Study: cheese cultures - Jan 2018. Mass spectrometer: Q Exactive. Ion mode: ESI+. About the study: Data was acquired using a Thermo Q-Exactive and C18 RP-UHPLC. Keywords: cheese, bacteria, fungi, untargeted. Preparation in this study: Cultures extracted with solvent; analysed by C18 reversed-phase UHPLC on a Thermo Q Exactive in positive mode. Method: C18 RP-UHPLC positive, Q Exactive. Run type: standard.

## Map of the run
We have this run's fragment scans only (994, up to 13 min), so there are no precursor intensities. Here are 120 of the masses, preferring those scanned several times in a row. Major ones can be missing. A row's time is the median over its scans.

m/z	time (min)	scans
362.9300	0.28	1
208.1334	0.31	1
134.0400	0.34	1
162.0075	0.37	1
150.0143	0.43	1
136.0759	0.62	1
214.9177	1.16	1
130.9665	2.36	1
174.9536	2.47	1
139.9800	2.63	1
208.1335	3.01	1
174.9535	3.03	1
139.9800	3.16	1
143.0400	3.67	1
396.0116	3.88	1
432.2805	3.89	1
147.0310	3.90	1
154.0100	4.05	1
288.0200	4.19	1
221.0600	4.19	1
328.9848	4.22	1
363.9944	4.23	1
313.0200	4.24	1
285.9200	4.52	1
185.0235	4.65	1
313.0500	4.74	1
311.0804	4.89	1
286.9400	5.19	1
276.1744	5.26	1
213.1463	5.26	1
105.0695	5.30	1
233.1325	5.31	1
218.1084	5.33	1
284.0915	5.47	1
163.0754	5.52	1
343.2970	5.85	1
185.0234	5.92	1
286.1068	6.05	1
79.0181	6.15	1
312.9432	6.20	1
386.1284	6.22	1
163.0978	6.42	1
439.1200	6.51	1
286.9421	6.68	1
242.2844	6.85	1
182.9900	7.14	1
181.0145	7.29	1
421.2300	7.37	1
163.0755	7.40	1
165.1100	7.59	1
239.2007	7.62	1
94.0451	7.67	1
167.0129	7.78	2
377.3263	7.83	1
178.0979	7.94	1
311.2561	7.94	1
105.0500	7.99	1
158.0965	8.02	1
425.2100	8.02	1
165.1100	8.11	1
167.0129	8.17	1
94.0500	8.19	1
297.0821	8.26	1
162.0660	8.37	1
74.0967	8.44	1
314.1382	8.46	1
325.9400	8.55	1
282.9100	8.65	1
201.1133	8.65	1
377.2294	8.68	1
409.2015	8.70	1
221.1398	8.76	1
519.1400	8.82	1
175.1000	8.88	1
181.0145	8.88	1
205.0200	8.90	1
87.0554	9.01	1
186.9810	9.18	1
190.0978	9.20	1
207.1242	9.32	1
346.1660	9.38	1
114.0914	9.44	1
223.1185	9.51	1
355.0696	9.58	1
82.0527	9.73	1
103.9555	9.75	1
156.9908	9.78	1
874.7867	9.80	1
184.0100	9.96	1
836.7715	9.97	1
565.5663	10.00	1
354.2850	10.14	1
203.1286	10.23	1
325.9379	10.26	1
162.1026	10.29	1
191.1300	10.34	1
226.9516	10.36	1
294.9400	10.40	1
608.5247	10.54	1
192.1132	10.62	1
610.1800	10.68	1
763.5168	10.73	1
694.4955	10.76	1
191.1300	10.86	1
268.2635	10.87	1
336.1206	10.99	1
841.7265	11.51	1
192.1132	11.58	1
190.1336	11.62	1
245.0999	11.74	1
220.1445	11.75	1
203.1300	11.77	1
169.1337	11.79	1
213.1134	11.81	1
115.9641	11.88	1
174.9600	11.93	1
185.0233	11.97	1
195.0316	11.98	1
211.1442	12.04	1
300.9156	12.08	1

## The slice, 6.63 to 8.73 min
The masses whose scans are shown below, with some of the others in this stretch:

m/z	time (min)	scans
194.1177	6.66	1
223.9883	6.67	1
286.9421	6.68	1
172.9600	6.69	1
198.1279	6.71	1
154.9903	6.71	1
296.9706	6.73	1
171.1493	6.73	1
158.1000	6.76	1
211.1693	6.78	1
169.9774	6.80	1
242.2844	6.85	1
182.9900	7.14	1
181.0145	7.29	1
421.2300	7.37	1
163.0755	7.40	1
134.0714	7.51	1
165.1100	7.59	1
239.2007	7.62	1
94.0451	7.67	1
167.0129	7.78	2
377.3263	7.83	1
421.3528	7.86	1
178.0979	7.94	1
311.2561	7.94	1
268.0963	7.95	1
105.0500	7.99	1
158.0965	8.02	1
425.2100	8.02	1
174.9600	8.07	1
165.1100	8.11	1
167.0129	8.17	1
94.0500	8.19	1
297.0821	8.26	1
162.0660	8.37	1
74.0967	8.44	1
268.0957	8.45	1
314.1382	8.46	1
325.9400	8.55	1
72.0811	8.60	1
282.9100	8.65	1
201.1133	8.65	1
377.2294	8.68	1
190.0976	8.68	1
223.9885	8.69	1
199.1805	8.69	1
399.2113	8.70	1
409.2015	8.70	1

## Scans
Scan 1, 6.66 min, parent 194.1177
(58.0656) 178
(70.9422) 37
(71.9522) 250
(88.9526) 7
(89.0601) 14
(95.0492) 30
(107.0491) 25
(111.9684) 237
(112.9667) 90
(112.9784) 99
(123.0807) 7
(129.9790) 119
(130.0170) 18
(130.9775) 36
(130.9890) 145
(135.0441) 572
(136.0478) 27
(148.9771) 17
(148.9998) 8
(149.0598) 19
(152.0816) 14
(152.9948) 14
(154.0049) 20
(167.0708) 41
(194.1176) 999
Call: Ion C11H16NO2+, likely [M]+ of C11H16NO2; structure open.

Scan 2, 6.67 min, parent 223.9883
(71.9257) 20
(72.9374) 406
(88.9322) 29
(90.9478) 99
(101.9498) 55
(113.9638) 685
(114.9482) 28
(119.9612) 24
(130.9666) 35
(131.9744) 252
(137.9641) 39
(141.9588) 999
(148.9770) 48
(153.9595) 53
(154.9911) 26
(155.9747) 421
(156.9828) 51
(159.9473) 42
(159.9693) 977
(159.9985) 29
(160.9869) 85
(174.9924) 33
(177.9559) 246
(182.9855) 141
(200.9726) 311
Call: Reads as inorganic or metal-containing ion. Estimated probability 0.80.

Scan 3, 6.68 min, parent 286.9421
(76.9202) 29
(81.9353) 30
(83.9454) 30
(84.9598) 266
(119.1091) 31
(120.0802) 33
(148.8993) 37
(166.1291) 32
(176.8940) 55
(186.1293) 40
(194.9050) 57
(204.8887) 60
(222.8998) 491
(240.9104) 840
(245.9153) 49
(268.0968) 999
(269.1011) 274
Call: Reads as inorganic or metal-containing ion. Estimated probability 0.80.

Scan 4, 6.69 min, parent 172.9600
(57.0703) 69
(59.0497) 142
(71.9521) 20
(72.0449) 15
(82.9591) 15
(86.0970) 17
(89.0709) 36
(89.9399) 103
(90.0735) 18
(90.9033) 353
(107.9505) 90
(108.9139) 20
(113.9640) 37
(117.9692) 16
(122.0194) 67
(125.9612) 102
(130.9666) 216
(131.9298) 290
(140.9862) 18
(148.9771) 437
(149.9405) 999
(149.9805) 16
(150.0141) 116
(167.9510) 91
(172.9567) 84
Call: Reads as inorganic or metal-containing ion. Estimated probability 0.80.

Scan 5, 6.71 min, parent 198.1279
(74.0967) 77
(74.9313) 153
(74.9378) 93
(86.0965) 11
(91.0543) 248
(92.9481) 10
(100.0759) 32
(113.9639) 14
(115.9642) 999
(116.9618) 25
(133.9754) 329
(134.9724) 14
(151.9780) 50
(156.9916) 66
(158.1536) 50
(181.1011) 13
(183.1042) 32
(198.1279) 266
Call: Ion formula C14H16N+; adduct and structure open. Much of the strong signal is not assigned to this ion.

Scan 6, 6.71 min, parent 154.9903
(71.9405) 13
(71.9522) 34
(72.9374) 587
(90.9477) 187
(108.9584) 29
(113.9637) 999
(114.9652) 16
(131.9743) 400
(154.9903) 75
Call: Reads as inorganic or metal-containing ion. Estimated probability 0.80.

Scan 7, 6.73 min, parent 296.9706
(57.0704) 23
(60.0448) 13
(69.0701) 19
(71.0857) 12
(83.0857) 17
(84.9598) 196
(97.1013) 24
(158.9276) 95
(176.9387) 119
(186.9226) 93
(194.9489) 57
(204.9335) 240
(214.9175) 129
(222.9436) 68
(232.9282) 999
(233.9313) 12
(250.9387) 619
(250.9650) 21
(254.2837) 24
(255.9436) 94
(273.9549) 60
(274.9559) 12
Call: Reads as inorganic or metal-containing ion. Estimated probability 0.80.

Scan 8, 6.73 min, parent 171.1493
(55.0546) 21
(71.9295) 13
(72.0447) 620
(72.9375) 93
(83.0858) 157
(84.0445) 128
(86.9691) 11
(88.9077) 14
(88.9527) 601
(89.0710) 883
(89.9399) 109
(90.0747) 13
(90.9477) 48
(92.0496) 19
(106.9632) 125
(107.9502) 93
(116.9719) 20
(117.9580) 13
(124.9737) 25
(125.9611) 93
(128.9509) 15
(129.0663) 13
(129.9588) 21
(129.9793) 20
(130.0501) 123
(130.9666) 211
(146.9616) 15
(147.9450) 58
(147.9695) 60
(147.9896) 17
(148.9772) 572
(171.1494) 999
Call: Ion formula C9H19N2O+; adduct and structure open.

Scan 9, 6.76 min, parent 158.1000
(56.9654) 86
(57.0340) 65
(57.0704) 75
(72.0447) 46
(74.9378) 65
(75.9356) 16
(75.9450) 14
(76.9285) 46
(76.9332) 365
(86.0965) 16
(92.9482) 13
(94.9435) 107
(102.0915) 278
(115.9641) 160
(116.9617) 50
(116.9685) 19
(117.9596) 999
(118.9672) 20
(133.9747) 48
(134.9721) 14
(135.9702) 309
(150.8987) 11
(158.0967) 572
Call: Small ions: 57.0704 C4H9+. No confident formula. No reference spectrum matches.

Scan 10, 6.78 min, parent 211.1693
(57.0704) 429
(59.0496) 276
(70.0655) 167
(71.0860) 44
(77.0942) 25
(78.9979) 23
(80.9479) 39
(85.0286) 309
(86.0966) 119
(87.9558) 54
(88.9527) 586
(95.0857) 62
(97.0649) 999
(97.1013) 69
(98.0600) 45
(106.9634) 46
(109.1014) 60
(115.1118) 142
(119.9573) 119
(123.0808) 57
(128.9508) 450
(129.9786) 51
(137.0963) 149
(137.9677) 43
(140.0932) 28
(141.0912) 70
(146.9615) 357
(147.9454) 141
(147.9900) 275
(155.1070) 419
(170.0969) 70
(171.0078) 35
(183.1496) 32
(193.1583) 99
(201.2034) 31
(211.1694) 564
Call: Precursor loses C4H8 to 155.1070. Small ions: 155.1070 C9H15O2+, 141.0912 C8H13O2+, 137.0963 C9H13O+, 123.0808 C8H11O+, 109.1014 C8H13+, 97.1013 C7H13+, 97.0649 C6H9O+, 95.0857 C7H11+, 85.0286 C4H5O2+, 59.0496 C3H7O+, 57.0704 C4H9+. No confident formula. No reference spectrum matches.

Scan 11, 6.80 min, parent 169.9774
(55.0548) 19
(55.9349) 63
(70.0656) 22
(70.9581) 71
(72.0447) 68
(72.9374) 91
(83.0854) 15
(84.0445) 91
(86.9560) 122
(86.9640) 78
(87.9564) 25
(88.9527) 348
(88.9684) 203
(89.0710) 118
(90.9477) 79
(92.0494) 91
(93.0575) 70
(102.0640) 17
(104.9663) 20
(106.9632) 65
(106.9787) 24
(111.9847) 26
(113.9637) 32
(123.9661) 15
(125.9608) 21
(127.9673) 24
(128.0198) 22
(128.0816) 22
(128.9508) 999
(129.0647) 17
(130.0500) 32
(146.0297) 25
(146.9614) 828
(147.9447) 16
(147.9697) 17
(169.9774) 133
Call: Reads as inorganic or metal-containing ion. Estimated probability 0.80.

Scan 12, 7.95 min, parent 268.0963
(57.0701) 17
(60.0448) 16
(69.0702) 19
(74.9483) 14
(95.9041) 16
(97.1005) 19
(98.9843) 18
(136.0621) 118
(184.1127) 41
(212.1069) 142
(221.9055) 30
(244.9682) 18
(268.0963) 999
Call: Tentative composition C16H14NO3+.

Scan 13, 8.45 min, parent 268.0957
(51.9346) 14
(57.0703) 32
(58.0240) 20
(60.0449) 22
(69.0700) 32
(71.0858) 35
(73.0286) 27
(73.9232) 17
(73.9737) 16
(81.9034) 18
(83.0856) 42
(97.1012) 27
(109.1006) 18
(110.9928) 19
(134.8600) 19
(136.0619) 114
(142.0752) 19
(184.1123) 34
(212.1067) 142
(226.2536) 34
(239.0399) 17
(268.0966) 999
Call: Small ions: 109.1006 C8H13+, 97.1012 C7H13+, 83.0856 C6H11+, 73.0286 C3H5O2+, 71.0858 C5H11+, 69.0700 C5H9+, 60.0449 C2H6NO+, 57.0703 C4H9+. No confident formula. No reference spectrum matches.

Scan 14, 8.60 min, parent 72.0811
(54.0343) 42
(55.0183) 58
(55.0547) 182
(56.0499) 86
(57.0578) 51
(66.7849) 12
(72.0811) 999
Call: Ion C4H10N+, likely [M+H]+ of C4H9N; structure open. Estimated probability 0.91.
Candidates for C4H9N [M+H]+, with the chance of each:
Pyrrolidine, C1CCNC1: 26%
3-Buten-1-amine, C=CCCN: 8%
cyclopropyl(methanidyl)azanium, [CH2-][NH2+]C1CC1: 3%
not listed: 63%
Peaks:
m/z 72.0811 precursor
m/z 56.0499 C3H6N+ (loss of CH4)
m/z 55.0547 C4H7+ (loss of NH3)

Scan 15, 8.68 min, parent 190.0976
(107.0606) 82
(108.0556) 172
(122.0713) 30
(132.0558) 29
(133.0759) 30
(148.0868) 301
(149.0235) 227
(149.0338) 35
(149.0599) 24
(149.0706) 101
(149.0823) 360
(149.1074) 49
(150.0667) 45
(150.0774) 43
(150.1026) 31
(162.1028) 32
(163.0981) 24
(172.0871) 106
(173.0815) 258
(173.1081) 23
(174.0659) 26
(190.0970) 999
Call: Ion C10H12N3O+, likely [M+H]+ of C10H11N3O; structure open.

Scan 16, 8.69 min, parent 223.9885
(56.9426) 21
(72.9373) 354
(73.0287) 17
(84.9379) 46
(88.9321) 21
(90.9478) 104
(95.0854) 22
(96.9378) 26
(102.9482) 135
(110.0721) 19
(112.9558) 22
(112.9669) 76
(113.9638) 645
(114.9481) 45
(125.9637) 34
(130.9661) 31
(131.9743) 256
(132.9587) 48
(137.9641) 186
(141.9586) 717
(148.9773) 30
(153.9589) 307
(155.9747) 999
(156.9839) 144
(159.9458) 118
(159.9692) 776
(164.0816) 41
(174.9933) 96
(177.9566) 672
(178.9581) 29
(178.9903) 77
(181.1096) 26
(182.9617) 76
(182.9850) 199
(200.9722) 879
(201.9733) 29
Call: Reads as inorganic or metal-containing ion. Estimated probability 0.80.

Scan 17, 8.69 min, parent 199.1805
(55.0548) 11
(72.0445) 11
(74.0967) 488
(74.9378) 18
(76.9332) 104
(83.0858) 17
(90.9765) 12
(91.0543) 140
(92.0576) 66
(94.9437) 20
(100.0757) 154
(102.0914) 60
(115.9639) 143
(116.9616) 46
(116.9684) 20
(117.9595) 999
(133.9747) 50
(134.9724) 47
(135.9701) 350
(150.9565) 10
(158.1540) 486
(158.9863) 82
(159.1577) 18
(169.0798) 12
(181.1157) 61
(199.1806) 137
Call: Tentative composition C11H23N2O+. Much of the strong signal is not assigned to this ion.

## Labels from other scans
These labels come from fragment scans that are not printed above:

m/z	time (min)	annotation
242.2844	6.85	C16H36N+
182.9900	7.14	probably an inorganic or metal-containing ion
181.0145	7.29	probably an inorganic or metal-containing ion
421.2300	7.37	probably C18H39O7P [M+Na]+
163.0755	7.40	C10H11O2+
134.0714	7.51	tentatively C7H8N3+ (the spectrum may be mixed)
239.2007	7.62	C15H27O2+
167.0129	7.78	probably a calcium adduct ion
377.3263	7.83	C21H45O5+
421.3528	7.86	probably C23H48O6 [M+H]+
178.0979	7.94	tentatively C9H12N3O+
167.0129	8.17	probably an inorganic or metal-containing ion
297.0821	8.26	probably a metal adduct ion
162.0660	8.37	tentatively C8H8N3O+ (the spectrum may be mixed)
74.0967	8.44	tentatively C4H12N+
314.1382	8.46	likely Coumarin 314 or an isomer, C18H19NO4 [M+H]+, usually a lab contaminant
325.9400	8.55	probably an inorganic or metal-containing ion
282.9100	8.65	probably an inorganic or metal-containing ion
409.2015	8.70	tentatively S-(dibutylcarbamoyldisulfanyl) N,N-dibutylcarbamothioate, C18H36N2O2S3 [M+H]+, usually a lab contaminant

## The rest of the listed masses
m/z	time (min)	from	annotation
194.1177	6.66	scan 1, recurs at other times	probably C11H16NO2 [M]+ (perhaps background, or a peak's tail)
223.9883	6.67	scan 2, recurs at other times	probably an inorganic or metal-containing ion (perhaps background, or a peak's tail)
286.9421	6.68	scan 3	probably an inorganic or metal-containing ion
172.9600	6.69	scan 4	probably an inorganic or metal-containing ion
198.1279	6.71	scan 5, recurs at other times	probably C14H16N+ (the spectrum may be mixed) (perhaps background, or a peak's tail)
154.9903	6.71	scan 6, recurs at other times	probably an inorganic or metal-containing ion (perhaps background, or a peak's tail)
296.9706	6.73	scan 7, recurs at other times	probably an inorganic or metal-containing ion (perhaps background, or a peak's tail)
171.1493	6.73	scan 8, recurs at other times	probably C9H19N2O+ (perhaps background, or a peak's tail)
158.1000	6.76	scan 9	unlabelled
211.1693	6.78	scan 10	unlabelled
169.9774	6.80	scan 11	probably an inorganic or metal-containing ion
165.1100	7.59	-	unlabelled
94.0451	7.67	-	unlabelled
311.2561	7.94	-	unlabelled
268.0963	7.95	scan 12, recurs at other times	tentatively C16H14NO3+ (perhaps background, or a peak's tail)
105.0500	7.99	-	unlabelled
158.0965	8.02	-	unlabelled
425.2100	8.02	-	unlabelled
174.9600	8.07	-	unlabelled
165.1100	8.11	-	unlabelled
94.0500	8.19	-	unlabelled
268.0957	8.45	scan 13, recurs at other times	unlabelled (perhaps background, or a peak's tail)
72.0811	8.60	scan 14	probably C4H9N [M+H]+
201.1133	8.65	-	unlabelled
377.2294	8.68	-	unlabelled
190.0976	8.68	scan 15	probably C10H11N3O [M+H]+
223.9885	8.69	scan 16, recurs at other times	probably an inorganic or metal-containing ion (perhaps background, or a peak's tail)
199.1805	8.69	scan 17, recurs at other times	tentatively C11H23N2O+ (the spectrum may be mixed) (perhaps background, or a peak's tail)
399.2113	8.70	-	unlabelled